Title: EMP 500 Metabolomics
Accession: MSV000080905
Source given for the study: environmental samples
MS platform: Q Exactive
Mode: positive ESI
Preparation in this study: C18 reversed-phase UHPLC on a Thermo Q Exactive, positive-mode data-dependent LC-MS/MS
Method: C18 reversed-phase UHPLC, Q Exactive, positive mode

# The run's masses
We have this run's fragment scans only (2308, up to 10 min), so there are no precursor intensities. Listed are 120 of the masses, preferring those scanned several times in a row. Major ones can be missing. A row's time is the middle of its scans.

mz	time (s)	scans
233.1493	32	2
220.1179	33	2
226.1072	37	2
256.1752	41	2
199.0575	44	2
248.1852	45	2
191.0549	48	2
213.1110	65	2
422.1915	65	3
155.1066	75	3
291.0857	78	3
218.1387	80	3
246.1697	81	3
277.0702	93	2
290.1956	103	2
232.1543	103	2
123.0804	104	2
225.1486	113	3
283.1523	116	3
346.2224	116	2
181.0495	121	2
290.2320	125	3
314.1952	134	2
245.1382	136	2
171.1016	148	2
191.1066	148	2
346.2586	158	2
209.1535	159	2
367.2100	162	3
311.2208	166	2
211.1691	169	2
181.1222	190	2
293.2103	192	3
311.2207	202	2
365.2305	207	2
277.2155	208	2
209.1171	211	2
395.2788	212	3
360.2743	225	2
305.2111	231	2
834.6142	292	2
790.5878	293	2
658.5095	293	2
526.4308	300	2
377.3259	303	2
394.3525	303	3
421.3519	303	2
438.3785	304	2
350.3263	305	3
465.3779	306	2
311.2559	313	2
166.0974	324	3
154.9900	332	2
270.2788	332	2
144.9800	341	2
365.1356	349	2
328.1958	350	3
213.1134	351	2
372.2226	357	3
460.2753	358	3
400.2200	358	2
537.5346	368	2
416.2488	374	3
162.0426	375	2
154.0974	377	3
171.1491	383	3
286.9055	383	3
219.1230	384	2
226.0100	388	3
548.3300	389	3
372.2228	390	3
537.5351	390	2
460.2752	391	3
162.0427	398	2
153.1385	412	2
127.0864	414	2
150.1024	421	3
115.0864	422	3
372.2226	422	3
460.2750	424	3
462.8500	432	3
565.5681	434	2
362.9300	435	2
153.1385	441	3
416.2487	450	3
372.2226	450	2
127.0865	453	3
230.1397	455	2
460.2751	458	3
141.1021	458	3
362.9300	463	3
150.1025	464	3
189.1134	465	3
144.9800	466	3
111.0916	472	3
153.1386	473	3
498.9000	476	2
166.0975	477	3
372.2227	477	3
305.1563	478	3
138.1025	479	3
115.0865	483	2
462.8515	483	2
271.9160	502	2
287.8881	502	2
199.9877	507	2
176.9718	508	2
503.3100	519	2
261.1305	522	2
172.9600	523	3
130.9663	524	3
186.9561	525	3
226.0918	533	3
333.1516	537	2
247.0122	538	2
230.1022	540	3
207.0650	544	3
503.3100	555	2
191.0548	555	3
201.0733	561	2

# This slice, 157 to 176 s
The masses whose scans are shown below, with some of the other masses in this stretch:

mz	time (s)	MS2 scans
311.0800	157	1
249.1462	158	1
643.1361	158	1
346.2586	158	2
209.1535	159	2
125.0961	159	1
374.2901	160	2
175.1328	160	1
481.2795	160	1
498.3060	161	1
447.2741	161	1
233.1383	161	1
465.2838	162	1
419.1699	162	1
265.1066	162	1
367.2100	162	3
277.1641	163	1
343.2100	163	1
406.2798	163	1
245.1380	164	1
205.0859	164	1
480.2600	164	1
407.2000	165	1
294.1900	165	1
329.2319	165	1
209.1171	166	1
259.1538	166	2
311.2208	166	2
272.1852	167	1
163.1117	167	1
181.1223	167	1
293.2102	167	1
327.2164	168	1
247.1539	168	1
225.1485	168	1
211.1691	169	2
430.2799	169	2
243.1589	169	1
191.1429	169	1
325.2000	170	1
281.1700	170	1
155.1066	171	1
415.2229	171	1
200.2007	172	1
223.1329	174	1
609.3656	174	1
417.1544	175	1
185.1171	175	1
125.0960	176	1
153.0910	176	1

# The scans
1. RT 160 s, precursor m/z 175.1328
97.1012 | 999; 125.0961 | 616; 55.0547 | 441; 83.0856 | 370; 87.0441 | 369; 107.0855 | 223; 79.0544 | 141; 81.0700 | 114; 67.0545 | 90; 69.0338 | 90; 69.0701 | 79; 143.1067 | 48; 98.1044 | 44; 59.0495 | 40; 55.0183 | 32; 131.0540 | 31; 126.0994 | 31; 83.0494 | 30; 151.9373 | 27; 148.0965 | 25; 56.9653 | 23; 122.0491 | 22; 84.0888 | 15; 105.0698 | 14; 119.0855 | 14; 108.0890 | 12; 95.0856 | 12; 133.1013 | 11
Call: Ion C9H19O3+, likely [M+H]+ of C9H18O3; structure open.
Annotated peaks:
  55.0547: C4H7+
  59.0495: C3H7O+
  67.0545: C5H7+
  69.0338: C4H5O+
  69.0701: C5H9+
  79.0544: C6H7+
  81.0700: C6H9+
  83.0856: C6H11+ (loss of C3H8O3)
  87.0441: C4H7O2+ (loss of C5H12O)
  97.1012: C7H13+ (loss of C2H6O3)
  107.0855: C8H11+
  125.0961: C8H13O+
  143.1067: C8H15O2+ (loss of CH4O)

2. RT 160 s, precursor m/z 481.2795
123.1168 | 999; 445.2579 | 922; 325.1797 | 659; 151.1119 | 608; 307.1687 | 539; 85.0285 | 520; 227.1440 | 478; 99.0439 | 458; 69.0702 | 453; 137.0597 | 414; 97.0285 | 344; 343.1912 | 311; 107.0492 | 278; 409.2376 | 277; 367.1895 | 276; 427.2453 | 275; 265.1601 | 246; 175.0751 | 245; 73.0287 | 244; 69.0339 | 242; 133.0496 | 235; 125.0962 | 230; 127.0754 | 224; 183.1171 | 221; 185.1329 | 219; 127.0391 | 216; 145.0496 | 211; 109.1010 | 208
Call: Losses from the precursor: 2 H2O to 445.2579. Low-mass fragments fit 151.1119 C10H15O+, 127.0391 C6H7O3+, 123.1168 C9H15+, 109.1010 C8H13+, 85.0285 C4H5O2+, 73.0287 C3H5O2+, 69.0702 C5H9+, 69.0339 C4H5O+. Formula: undetermined. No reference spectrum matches.

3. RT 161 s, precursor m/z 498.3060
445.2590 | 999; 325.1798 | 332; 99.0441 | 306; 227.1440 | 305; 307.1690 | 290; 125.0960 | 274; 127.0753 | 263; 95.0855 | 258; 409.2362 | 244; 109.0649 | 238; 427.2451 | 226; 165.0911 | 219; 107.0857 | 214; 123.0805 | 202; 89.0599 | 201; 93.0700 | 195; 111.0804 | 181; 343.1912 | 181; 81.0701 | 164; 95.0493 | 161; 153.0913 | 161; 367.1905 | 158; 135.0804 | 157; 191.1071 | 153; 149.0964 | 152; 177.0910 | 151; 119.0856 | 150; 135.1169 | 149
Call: Ion C26H44NO8+, likely [M+NH4]+ of C26H40O8; structure open. A better scan would help confirm this.
Annotated peaks:
  81.0701: C6H9+
  89.0599: C4H9O2+
  93.0700: C7H9+
  95.0493: C6H7O+
  95.0855: C7H11+
  99.0441: C5H7O2+
  107.0857: C8H11+
  109.0649: C7H9O+
  111.0804: C7H11O+
  119.0856: C9H11+
  123.0805: C8H11O+
  125.0960: C8H13O+
  127.0753: C7H11O2+
  135.0804: C9H11O+
  135.1169: C10H15+
  149.0964: C10H13O+
  153.0913: C9H13O2+
  165.0911: C10H13O2+
  177.0910: C11H13O2+
  191.1071: C12H15O2+
  227.1440: C16H19O+
  367.1905: C23H27O4+
  409.2362: C26H33O4+
  445.2590: C26H37O6+ (loss of 2 H2O + NH3)

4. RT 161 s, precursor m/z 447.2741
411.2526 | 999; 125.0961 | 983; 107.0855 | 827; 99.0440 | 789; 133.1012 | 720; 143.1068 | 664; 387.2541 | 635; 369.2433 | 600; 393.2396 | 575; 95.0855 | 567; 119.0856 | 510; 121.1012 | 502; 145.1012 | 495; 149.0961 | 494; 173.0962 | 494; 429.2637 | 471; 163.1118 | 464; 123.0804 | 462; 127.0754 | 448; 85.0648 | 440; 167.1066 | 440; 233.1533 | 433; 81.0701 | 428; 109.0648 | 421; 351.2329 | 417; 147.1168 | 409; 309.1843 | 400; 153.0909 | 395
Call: Composition C26H39O6+; not identified further.
Candidates for C26H38O6 [M+H]+, with the chance of each:
  Emericelactone E, COC(=O)C(C)(C)C1OC(=O)C(C)C1(C)C=CC=CC=C(C)C1C(C)C(=O)C(C)(O)C1C 7%
  Curvicollide D, CCC(=O)CC(C)C=CC=C(C)C1OC(=O)C(C(O)C(C)(O)C=CC=C(C)C(C)=O)C1C 6%
  none of these 87%
Annotated peaks:
  81.0701: C6H9+
  85.0648: C5H9O+
  95.0855: C7H11+
  99.0440: C5H7O2+
  107.0855: C8H11+
  109.0648: C7H9O+
  119.0856: C9H11+
  121.1012: C9H13+
  123.0804: C8H11O+
  125.0961: C8H13O+
  127.0754: C7H11O2+
  133.1012: C10H13+
  143.1068: C8H15O2+
  145.1012: C11H13+
  147.1168: C11H15+
  149.0961: C10H13O+
  153.0909: C9H13O2+
  163.1118: C11H15O+
  167.1066: C10H15O2+
  173.0962: C12H13O+
  233.1533: C15H21O2+
  351.2329: C24H31O2+
  369.2433: C24H33O3+ (loss of C2H6O3)
  387.2541: C24H35O4+ (loss of C2H4O2)
  411.2526: C26H35O4+ (loss of 2 H2O)
  429.2637: C26H37O5+ (loss of H2O)

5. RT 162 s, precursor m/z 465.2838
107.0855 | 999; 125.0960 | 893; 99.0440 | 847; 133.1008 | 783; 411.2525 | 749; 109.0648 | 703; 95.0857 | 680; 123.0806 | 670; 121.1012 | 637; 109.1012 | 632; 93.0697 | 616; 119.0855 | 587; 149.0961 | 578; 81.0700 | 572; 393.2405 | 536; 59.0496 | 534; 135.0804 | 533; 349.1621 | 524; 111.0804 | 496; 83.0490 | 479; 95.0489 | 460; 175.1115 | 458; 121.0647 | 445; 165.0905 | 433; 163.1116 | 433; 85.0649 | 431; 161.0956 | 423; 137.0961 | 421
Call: Tentative composition C26H41O7+.
Annotated peaks:
  59.0496: C3H7O+
  81.0700: C6H9+
  83.0490: C5H7O+
  85.0649: C5H9O+
  93.0697: C7H9+
  95.0489: C6H7O+
  95.0857: C7H11+
  99.0440: C5H7O2+
  107.0855: C8H11+
  109.0648: C7H9O+
  109.1012: C8H13+
  111.0804: C7H11O+
  119.0855: C9H11+
  121.0647: C8H9O+
  121.1012: C9H13+
  123.0806: C8H11O+
  125.0960: C8H13O+
  133.1008: C10H13+
  135.0804: C9H11O+
  137.0961: C9H13O+
  149.0961: C10H13O+
  161.0956: C11H13O+
  163.1116: C11H15O+
  165.0905: C10H13O2+
  175.1115: C12H15O+
  393.2405: C26H33O3+
  411.2525: C26H35O4+ (loss of 3 H2O)

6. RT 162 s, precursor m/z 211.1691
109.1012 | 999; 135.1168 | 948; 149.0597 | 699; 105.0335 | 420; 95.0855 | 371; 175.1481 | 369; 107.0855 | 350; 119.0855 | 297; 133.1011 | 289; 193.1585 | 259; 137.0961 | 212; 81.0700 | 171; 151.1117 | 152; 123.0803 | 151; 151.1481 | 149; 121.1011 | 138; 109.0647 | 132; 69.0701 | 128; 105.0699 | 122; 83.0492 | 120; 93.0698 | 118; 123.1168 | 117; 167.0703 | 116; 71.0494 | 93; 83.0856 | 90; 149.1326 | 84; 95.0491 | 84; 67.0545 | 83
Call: Ion C13H23O2+, likely [M+H]+ of C13H22O2; structure open.
Annotated peaks:
  67.0545: C5H7+
  69.0701: C5H9+
  71.0494: C4H7O+
  81.0700: C6H9+
  83.0492: C5H7O+
  83.0856: C6H11+
  93.0698: C7H9+
  95.0491: C6H7O+
  95.0855: C7H11+
  105.0699: C8H9+
  107.0855: C8H11+
  109.0647: C7H9O+
  109.1012: C8H13+
  121.1011: C9H13+ (loss of C4H10O2)
  123.0803: C8H11O+ (loss of C5H12O)
  123.1168: C9H15+ (loss of C4H8O2)
  133.1011: C10H13+
  135.1168: C10H15+ (loss of C3H8O2)
  137.0961: C9H13O+ (loss of C4H10O)
  149.1326: C11H17+ (loss of C2H6O2)
  151.1117: C10H15O+ (loss of C3H8O)
  151.1481: C11H19+ (loss of C2H4O2)
  175.1481: C13H19+ (loss of 2 H2O)
  193.1585: C13H21O+ (loss of H2O)

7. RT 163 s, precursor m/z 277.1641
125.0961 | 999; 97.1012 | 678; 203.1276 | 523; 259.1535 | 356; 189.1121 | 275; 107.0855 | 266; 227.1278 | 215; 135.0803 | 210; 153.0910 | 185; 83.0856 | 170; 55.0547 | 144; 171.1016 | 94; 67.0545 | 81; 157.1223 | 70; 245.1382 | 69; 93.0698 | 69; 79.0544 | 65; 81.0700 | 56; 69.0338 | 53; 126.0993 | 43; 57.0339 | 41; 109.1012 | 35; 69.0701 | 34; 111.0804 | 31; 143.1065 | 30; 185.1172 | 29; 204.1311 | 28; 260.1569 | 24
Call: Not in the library, but it fragments like MG 9:1;O2 offset by +14.0157 = +CH2. So [M+H]+ of C13H24O6. Suggests one more CH2 (methylated form or homolog). The formula is firmer than the structure.
Annotated peaks:
  55.0547: C4H7+
  57.0339: C3H5O+
  67.0545: C5H7+
  69.0338: C4H5O+
  69.0701: C5H9+
  79.0544: C6H7+
  81.0700: C6H9+
  83.0856: C6H11+
  93.0698: C7H9+
  97.1012: C7H13+
  107.0855: C8H11+
  109.1012: C8H13+
  111.0804: C7H11O+
  125.0961: C8H13O+
  135.0803: C9H11O+
  143.1065: C8H15O2+
  157.1223: C9H17O2+
  171.1016: C9H15O3+
  185.1172: C10H17O3+ (loss of C3H8O3)
  189.1121: C9H17O4+ (loss of C4H8O2)
  203.1276: C10H19O4+ (loss of C3H6O2)
  227.1278: C12H19O4+
  245.1382: C12H21O5+ (loss of CH4O)
  259.1535: C13H23O5+ (loss of H2O)

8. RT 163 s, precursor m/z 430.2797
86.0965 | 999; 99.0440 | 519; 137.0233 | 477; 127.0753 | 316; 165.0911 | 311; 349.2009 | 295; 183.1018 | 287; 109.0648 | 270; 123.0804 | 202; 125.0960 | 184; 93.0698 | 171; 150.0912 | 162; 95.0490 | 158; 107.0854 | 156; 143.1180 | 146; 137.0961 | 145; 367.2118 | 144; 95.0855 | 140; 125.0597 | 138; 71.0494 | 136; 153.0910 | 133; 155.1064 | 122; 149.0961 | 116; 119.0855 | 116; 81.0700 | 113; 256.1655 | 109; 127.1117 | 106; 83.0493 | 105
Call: Composition C22H40NO7+; not identified further.
Annotated peaks:
  71.0494: C4H7O+
  81.0700: C6H9+
  83.0493: C5H7O+
  93.0698: C7H9+
  95.0490: C6H7O+
  95.0855: C7H11+
  99.0440: C5H7O2+
  107.0854: C8H11+
  109.0648: C7H9O+
  119.0855: C9H11+
  123.0804: C8H11O+
  125.0597: C7H9O2+
  125.0960: C8H13O+
  127.0753: C7H11O2+
  127.1117: C8H15O+
  137.0233: C7H5O3+
  137.0961: C9H13O+
  149.0961: C10H13O+
  150.0912: C9H12NO+
  153.0910: C9H13O2+
  155.1064: C9H15O2+
  165.0911: C10H13O2+
  183.1018: C10H15O3+
  349.2009: C20H29O5+
  367.2118: C20H31O6+

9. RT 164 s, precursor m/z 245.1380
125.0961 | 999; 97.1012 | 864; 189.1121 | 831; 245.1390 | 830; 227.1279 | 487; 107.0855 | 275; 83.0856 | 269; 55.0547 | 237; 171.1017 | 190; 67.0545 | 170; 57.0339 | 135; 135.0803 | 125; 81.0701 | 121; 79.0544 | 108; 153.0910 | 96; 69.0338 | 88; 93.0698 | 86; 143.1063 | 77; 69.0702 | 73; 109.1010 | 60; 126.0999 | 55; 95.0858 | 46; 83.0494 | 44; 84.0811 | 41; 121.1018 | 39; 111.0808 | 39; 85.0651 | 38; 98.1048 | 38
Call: Composition C12H21O5+; not identified further.
Annotated peaks:
  55.0547: C4H7+
  57.0339: C3H5O+
  67.0545: C5H7+
  69.0338: C4H5O+
  69.0702: C5H9+
  79.0544: C6H7+
  81.0701: C6H9+
  83.0494: C5H7O+
  83.0856: C6H11+
  93.0698: C7H9+
  95.0858: C7H11+
  97.1012: C7H13+
  107.0855: C8H11+
  109.1010: C8H13+
  125.0961: C8H13O+
  135.0803: C9H11O+
  143.1063: C8H15O2+
  153.0910: C9H13O2+ (loss of C3H8O3)
  171.1017: C9H15O3+ (loss of C3H6O2)
  189.1121: C9H17O4+ (loss of C3H4O)
  227.1279: C12H19O4+ (loss of H2O)
  245.1390: C12H21O5+ (precursor)

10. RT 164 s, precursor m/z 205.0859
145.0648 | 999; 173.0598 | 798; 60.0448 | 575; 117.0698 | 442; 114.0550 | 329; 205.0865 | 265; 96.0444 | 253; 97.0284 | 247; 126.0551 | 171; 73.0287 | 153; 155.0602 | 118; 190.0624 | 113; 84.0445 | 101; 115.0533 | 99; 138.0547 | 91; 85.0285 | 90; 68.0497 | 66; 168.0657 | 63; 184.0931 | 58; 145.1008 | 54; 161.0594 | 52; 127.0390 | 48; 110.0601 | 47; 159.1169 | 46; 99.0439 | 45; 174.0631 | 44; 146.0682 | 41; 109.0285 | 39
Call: Composition C12H13O3+; not identified further.
Annotated peaks:
  73.0287: C3H5O2+
  85.0285: C4H5O2+
  97.0284: C5H5O2+
  99.0439: C5H7O2+
  115.0533: C9H7+ (loss of C3H6O3)
  117.0698: C9H9+ (loss of C3H4O3)
  127.0390: C6H7O3+ (loss of C6H6)
  145.0648: C10H9O+ (loss of C2H4O2)
  161.0594: C10H9O2+ (loss of C2H4O)
  173.0598: C11H9O2+ (loss of CH4O)
  190.0624: C11H10O3+•
  205.0865: C12H13O3+ (precursor)

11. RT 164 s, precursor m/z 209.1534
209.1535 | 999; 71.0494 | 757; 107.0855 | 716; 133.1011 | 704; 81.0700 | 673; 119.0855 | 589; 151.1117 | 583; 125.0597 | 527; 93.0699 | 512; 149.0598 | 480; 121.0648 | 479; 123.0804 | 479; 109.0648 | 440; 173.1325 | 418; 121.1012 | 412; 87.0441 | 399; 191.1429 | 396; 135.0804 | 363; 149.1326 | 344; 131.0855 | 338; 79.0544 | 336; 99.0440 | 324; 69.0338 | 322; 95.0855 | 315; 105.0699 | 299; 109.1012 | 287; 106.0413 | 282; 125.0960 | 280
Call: Composition C13H21O2+; not identified further.
Annotated peaks:
  69.0338: C4H5O+
  71.0494: C4H7O+
  79.0544: C6H7+
  81.0700: C6H9+
  87.0441: C4H7O2+
  93.0699: C7H9+
  95.0855: C7H11+
  99.0440: C5H7O2+
  105.0699: C8H9+
  106.0413: C7H6O+•
  107.0855: C8H11+
  109.0648: C7H9O+
  109.1012: C8H13+
  119.0855: C9H11+ (loss of C4H10O2)
  121.0648: C8H9O+ (loss of C5H12O)
  121.1012: C9H13+ (loss of C4H8O2)
  123.0804: C8H11O+ (loss of C5H10O)
  125.0597: C7H9O2+ (loss of C6H12)
  125.0960: C8H13O+ (loss of C5H8O)
  131.0855: C10H11+
  133.1011: C10H13+ (loss of C3H8O2)
  135.0804: C9H11O+ (loss of C4H10O)
  149.1326: C11H17+ (loss of C2H4O2)
  151.1117: C10H15O+ (loss of C3H6O)
  173.1325: C13H17+ (loss of 2 H2O)
  191.1429: C13H19O+ (loss of H2O)
  209.1535: C13H21O2+ (precursor)

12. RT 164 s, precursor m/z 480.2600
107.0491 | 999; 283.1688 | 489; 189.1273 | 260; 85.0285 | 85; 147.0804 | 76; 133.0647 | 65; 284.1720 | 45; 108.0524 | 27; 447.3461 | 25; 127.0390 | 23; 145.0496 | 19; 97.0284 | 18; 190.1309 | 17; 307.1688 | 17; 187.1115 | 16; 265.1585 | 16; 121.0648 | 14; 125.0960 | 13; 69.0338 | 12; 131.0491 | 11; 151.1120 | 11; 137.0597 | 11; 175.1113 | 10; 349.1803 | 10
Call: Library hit: 2-[1,7-bis(4-hydroxyphenyl)heptan-3-yloxy]-6-(hydroxymethyl)oxane-3,4,5-triol; C25H34O8; [M+NH4]+; OCC1OC(OC(CCCCc2ccc(O)cc2)CCc2ccc(O)cc2)C(O)C(O)C1O. Isomers are not excluded. Belongs to Phenylpropanoids and polyketides > Diarylheptanoids.
Annotated peaks:
  85.0285: C4H5O2+
  107.0491: C7H7O+
  133.0647: C9H9O+
  147.0804: C10H11O+
  189.1273: C13H17O+
  283.1688: C19H23O2+

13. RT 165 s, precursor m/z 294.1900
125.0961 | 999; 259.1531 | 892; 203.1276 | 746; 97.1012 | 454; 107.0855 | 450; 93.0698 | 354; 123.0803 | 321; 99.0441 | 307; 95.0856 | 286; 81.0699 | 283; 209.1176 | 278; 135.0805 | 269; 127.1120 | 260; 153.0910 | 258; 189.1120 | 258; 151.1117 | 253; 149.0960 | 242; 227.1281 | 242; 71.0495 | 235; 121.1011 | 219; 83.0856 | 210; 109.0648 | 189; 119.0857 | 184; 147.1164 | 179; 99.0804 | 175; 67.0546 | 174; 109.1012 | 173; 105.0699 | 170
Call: Appears at about the same time as scan 7, and together they fit one molecule, C13H24O6, as [M+H]+ there and [M+NH4]+ here. Likely the lipid MG 10:1;O2 (C13H24O6, [M+NH4]+).
Annotated peaks:
  67.0546: C5H7+
  71.0495: C4H7O+
  81.0699: C6H9+
  83.0856: C6H11+
  93.0698: C7H9+
  95.0856: C7H11+
  97.1012: C7H13+
  99.0441: C5H7O2+
  99.0804: C6H11O+
  105.0699: C8H9+
  107.0855: C8H11+
  109.0648: C7H9O+
  109.1012: C8H13+
  119.0857: C9H11+
  121.1011: C9H13+
  123.0803: C8H11O+
  125.0961: C8H13O+
  127.1120: C8H15O+
  135.0805: C9H11O+
  147.1164: C11H15+
  149.0960: C10H13O+
  151.1117: C10H15O+
  153.0910: C9H13O2+
  189.1120: C9H17O4+
  203.1276: C10H19O4+ (loss of C3H9NO2)
  209.1176: C12H17O3+
  227.1281: C12H19O4+
  259.1531: C13H23O5+ (loss of H2O + NH3)

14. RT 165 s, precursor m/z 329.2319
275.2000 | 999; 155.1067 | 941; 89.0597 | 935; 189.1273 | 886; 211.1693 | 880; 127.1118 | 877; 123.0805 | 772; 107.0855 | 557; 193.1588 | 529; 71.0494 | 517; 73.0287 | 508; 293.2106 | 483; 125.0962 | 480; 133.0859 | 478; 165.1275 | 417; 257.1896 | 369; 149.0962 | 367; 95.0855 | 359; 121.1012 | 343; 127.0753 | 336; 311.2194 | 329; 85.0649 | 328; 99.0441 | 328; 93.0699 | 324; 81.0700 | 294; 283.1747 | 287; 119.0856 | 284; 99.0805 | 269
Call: Ion C18H33O5+, likely [M+H]+ of C18H32O5; structure open.
Annotated peaks:
  71.0494: C4H7O+
  73.0287: C3H5O2+
  81.0700: C6H9+
  85.0649: C5H9O+
  93.0699: C7H9+
  95.0855: C7H11+
  99.0441: C5H7O2+
  99.0805: C6H11O+
  107.0855: C8H11+
  119.0856: C9H11+
  121.1012: C9H13+
  123.0805: C8H11O+
  125.0962: C8H13O+
  127.0753: C7H11O2+
  127.1118: C8H15O+
  149.0962: C10H13O+
  155.1067: C9H15O2+
  165.1275: C11H17O+
  193.1588: C13H21O+
  211.1693: C13H23O2+
  257.1896: C18H25O+
  275.2000: C18H27O2+ (loss of 3 H2O)
  293.2106: C18H29O3+ (loss of 2 H2O)

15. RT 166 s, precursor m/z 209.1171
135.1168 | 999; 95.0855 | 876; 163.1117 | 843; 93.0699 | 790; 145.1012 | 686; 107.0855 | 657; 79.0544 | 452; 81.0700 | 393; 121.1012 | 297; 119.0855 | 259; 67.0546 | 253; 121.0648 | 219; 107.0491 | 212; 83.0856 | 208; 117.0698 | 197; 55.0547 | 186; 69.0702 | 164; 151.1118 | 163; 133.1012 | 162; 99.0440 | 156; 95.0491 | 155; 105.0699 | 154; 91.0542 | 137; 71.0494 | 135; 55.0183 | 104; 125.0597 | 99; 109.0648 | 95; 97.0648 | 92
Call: Composition C12H17O3+; not identified further.
Annotated peaks:
  55.0183: C3H3O+
  55.0547: C4H7+
  67.0546: C5H7+
  69.0702: C5H9+
  71.0494: C4H7O+
  79.0544: C6H7+
  81.0700: C6H9+
  83.0856: C6H11+
  91.0542: C7H7+
  93.0699: C7H9+
  95.0491: C6H7O+
  95.0855: C7H11+
  97.0648: C6H9O+
  99.0440: C5H7O2+
  105.0699: C8H9+
  107.0491: C7H7O+
  107.0855: C8H11+
  109.0648: C7H9O+
  117.0698: C9H9+ (loss of C3H8O3)
  119.0855: C9H11+ (loss of C3H6O3)
  121.0648: C8H9O+ (loss of C4H8O2)
  121.1012: C9H13+ (loss of C3H4O3)
  125.0597: C7H9O2+ (loss of C5H8O)
  133.1012: C10H13+ (loss of C2H4O3)
  135.1168: C10H15+ (loss of C2H2O3)
  145.1012: C11H13+ (loss of CH2O2 + H2O)
  151.1118: C10H15O+ (loss of C2H2O2)
  163.1117: C11H15O+ (loss of CH2O2)

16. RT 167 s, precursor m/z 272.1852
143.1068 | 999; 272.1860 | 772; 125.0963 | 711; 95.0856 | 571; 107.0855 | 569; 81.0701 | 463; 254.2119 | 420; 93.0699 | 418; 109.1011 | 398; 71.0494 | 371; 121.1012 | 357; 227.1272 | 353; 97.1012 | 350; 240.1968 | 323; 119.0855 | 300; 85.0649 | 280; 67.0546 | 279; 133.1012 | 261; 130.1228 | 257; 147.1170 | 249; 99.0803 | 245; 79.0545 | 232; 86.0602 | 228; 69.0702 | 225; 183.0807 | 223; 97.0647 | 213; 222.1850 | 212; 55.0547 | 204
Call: Composition C14H26NO4+; not identified further.
Annotated peaks:
  55.0547: C4H7+
  67.0546: C5H7+
  69.0702: C5H9+
  71.0494: C4H7O+
  79.0545: C6H7+
  81.0701: C6H9+
  85.0649: C5H9O+
  93.0699: C7H9+
  95.0856: C7H11+
  97.0647: C6H9O+
  97.1012: C7H13+
  99.0803: C6H11O+
  107.0855: C8H11+
  109.1011: C8H13+
  119.0855: C9H11+
  121.1012: C9H13+
  125.0963: C8H13O+
  133.1012: C10H13+
  143.1068: C8H15O2+
  147.1170: C11H15+
  227.1272: C12H19O4+ (loss of C2H7N)
  272.1860: C14H26NO4+ (precursor)

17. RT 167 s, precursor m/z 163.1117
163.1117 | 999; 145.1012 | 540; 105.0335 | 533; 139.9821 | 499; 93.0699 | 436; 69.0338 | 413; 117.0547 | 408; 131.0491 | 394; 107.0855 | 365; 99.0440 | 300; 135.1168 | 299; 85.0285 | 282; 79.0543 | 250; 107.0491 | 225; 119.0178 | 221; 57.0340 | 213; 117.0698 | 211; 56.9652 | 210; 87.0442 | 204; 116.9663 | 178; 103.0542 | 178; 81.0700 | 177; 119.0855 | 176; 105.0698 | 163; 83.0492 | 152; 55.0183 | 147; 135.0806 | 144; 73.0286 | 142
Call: Composition C11H15O+; not identified further.
Candidates for C11H14O [M+H]+, with the chance of each:
  2-[(1R)-cyclohepta-2,5-dien-1-yl]-3-ethenyloxirane, C=CC1OC1C1C=CCC=CC1 14%
  2-ethenyl-3-[(1R,5S)-5-ethenylcyclopent-2-en-1-yl]oxirane, C=CC1CC=CC1C1OC1C=C 8%
  C=CC1OC1C1C=CC=CCC1 (in silico) 3%
  none of these 75%
Annotated peaks:
  55.0183: C3H3O+
  57.0340: C3H5O+
  69.0338: C4H5O+ (loss of C7H10)
  79.0543: C6H7+ (loss of C5H8O)
  81.0700: C6H9+ (loss of C5H6O)
  83.0492: C5H7O+ (loss of C6H8)
  93.0699: C7H9+ (loss of C4H6O)
  103.0542: C8H7+ (loss of C3H8O)
  105.0335: C7H5O+ (loss of C4H10)
  105.0698: C8H9+ (loss of C3H6O)
  107.0491: C7H7O+ (loss of C4H8)
  107.0855: C8H11+ (loss of C3H4O)
  117.0698: C9H9+ (loss of C2H6O)
  119.0855: C9H11+ (loss of C2H4O)
  135.0806: C9H11O+ (loss of C2H4)
  135.1168: C10H15+ (loss of CO)
  145.1012: C11H13+ (loss of H2O)
  163.1117: C11H15O+ (precursor)

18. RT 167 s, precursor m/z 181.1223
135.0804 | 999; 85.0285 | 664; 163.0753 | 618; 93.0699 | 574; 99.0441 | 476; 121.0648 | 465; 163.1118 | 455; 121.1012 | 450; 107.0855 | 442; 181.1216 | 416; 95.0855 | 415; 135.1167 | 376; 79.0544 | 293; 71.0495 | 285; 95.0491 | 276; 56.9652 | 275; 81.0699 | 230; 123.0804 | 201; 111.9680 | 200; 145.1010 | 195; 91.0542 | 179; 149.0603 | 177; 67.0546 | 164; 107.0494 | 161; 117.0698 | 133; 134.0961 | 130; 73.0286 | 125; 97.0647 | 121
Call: Composition C11H17O2+; not identified further.
Annotated peaks:
  67.0546: C5H7+
  71.0495: C4H7O+
  73.0286: C3H5O2+
  79.0544: C6H7+
  81.0699: C6H9+
  85.0285: C4H5O2+ (loss of C7H12)
  91.0542: C7H7+ (loss of C4H10O2)
  93.0699: C7H9+ (loss of C4H8O2)
  95.0491: C6H7O+ (loss of C5H10O)
  95.0855: C7H11+ (loss of C4H6O2)
  97.0647: C6H9O+ (loss of C5H8O)
  99.0441: C5H7O2+ (loss of C6H10)
  107.0494: C7H7O+ (loss of C4H10O)
  107.0855: C8H11+ (loss of C3H6O2)
  117.0698: C9H9+
  121.0648: C8H9O+ (loss of C3H8O)
  121.1012: C9H13+ (loss of C2H4O2)
  123.0804: C8H11O+ (loss of C3H6O)
  135.0804: C9H11O+ (loss of C2H6O)
  135.1167: C10H15+ (loss of CH2O2)
  145.1010: C11H13+ (loss of 2 H2O)
  163.1118: C11H15O+ (loss of H2O)
  181.1216: C11H17O2+ (precursor)

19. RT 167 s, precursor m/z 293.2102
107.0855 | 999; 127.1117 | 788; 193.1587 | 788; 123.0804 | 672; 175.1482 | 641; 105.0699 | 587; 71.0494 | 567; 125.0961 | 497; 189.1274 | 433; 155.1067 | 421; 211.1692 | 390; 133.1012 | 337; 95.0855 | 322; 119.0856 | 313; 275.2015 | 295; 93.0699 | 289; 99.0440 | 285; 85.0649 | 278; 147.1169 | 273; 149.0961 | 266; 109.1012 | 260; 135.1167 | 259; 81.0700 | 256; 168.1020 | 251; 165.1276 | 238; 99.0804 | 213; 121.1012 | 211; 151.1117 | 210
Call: Elutes with scan 14, and together they fit one molecule, C18H32O5, as [M+H]+ there and [M+H-2H2O]+ here. So this ion is probably C18H29O3+.
Annotated peaks:
  71.0494: C4H7O+
  81.0700: C6H9+
  85.0649: C5H9O+
  93.0699: C7H9+
  95.0855: C7H11+
  99.0440: C5H7O2+
  99.0804: C6H11O+
  105.0699: C8H9+
  107.0855: C8H11+
  109.1012: C8H13+
  119.0856: C9H11+
  121.1012: C9H13+
  123.0804: C8H11O+
  125.0961: C8H13O+
  127.1117: C8H15O+
  133.1012: C10H13+
  135.1167: C10H15+
  147.1169: C11H15+
  149.0961: C10H13O+
  151.1117: C10H15O+
  155.1067: C9H15O2+
  165.1276: C11H17O+
  175.1482: C13H19+
  189.1274: C13H17O+
  193.1587: C13H21O+
  211.1692: C13H23O2+ (loss of C5H6O)
  275.2015: C18H27O2+ (loss of H2O)

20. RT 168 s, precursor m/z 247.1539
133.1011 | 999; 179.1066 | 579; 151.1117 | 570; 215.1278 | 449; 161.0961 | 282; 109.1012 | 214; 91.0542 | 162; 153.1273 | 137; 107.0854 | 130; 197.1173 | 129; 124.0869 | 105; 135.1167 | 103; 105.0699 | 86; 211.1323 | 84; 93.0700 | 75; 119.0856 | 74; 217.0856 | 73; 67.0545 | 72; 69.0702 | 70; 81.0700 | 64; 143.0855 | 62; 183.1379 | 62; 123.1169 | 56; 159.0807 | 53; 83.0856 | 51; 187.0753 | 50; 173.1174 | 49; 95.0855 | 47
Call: Ion C12H23O5+, likely [M+H]+ of C12H22O5; structure open.
Candidates for C12H22O5 [M+H]+, with the chance of each:
  COC(=O)CC(O)CCCCCCCC(=O)O (in silico) 6%
  3-hydroxydodecanedioic acid, O=C(O)CCCCCCCCC(O)CC(=O)O 5%
  none of these 89%
Annotated peaks:
  67.0545: C5H7+
  69.0702: C5H9+
  81.0700: C6H9+
  83.0856: C6H11+
  91.0542: C7H7+
  93.0700: C7H9+
  95.0855: C7H11+
  105.0699: C8H9+
  107.0854: C8H11+
  109.1012: C8H13+
  119.0856: C9H11+
  123.1169: C9H15+
  133.1011: C10H13+
  135.1167: C10H15+
  143.0855: C11H11+
  151.1117: C10H15O+
  153.1273: C10H17O+ (loss of C2H6O4)
  159.0807: C11H11O+
  161.0961: C11H13O+
  173.1174: C9H17O3+ (loss of C3H6O2)
  179.1066: C11H15O2+
  183.1379: C11H19O2+ (loss of CH2O2 + H2O)
  197.1173: C11H17O3+
  211.1323: C12H19O3+ (loss of 2 H2O)
  215.1278: C11H19O4+ (loss of CH4O)

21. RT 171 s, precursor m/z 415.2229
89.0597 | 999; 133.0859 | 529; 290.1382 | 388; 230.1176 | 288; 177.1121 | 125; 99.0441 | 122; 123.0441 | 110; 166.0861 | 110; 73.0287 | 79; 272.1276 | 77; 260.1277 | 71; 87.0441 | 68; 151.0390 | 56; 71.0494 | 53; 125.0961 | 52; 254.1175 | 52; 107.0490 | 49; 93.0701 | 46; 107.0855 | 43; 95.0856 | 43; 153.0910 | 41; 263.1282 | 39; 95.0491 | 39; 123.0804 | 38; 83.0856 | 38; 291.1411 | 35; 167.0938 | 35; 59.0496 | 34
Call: Tentative composition C23H31N2O5+.
Annotated peaks:
  71.0494: C4H7O+
  73.0287: C3H5O2+
  87.0441: C4H7O2+
  93.0701: C7H9+
  95.0856: C7H11+
  99.0441: C5H7O2+
  107.0490: C7H7O+
  107.0855: C8H11+
  123.0441: C7H7O2+
  125.0961: C8H13O+
  151.0390: C8H7O3+
  153.0910: C9H13O2+
  166.0861: C9H12NO2+
  230.1176: C14H16NO2+
  254.1175: C16H16NO2+
  260.1277: C15H18NO3+
  272.1276: C16H18NO3+
  290.1382: C16H20NO4+

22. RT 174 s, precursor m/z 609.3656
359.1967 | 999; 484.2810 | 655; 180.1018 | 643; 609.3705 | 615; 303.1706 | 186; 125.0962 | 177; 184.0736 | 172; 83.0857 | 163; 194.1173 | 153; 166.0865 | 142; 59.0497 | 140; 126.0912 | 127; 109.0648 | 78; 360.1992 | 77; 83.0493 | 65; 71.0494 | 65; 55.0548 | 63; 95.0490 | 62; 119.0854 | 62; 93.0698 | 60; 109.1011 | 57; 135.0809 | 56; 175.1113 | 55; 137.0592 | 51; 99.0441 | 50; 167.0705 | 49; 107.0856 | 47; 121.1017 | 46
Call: Low-mass fragments fit 135.0809 C9H11O+, 119.0854 C9H11+, 109.1011 C8H13+, 93.0698 C7H9+, 83.0857 C6H11+, 83.0493 C5H7O+, 71.0494 C4H7O+, 59.0497 C3H7O+, 55.0548 C4H7+. Formula: undetermined. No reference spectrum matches.

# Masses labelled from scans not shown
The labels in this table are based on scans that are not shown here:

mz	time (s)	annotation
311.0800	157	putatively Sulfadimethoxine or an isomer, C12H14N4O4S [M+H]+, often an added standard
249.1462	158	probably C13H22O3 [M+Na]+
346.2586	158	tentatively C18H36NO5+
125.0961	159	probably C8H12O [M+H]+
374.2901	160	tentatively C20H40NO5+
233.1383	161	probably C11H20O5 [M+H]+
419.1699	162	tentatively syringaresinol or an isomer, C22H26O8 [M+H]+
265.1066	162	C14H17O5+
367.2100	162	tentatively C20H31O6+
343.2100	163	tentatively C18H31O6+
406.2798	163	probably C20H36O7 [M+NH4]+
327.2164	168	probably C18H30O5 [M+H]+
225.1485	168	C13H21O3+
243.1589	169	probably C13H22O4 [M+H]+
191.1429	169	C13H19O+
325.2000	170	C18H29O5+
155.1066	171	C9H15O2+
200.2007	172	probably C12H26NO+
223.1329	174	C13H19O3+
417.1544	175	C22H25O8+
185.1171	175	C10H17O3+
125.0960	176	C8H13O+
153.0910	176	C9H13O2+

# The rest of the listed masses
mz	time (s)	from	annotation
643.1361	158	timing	probably [2M+Na]+ of the molecule that gives 311.0800 (putatively Sulfadimethoxine or an isomer), often an added standard
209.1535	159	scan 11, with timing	probably [M+H-H2O]+ of the molecule that gives 249.1462 (C13H22O3)
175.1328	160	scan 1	probably C9H18O3 [M+H]+
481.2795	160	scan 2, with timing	probably [M+H]+ of the molecule that gives 498.3060 (C26H40O8)
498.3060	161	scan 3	probably C26H40O8 [M+NH4]+
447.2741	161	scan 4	C26H39O6+
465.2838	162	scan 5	tentatively C26H41O7+
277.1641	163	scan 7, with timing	probably [M+H]+ of the molecule that gives 294.1900 (likely MG 10:1;O2)
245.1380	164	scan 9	C12H21O5+
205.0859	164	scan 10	C12H13O3+
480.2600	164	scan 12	putatively 2-[1,7-bis(4-hydroxyphenyl)heptan-3-yloxy]-6-(hydroxymethyl)oxane-3,4,5-triol or an isomer, C25H34O8 [M+NH4]+
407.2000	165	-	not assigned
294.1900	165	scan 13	likely MG 10:1;O2, C13H24O6 [M+NH4]+
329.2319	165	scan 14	probably C18H32O5 [M+H]+
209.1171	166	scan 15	C12H17O3+
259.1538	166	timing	probably [M+H-H2O]+ of the molecule that gives 294.1900 (likely MG 10:1;O2)
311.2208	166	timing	probably [M+H-H2O]+ of the molecule that gives 329.2319 (C18H32O5)
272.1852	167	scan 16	C14H26NO4+
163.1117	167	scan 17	C11H15O+
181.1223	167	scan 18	C11H17O2+
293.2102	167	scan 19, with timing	probably [M+H-2H2O]+ of the molecule that gives 329.2319 (C18H32O5)
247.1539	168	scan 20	probably C12H22O5 [M+H]+
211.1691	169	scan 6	probably C13H22O2 [M+H]+
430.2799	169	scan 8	C22H40NO7+
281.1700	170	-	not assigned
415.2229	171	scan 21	tentatively C23H31N2O5+
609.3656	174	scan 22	not assigned

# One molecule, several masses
- At 157 s, 2 masses probably come from one molecule, putatively Sulfadimethoxine or an isomer (C12H14N4O4S), often an added standard: 311.0800 [M+H]+ and 643.1361 [2M+Na]+.
- At 158 s, 2 masses probably come from one molecule, C13H22O3: 249.1462 [M+Na]+ and 209.1535 [M+H-H2O]+.
- At 161 s, 2 masses probably come from one molecule, C26H40O8: 498.3060 [M+NH4]+ and 481.2795 [M+H]+.
- At 165 s, 3 masses probably come from one molecule, likely MG 10:1;O2 (C13H24O6): 294.1900 [M+NH4]+, 277.1641 [M+H]+ and 259.1538 [M+H-H2O]+.
- At 165 s, 3 masses probably come from one molecule, C18H32O5: 329.2319 [M+H]+, 311.2208 [M+H-H2O]+ and 293.2102 [M+H-2H2O]+.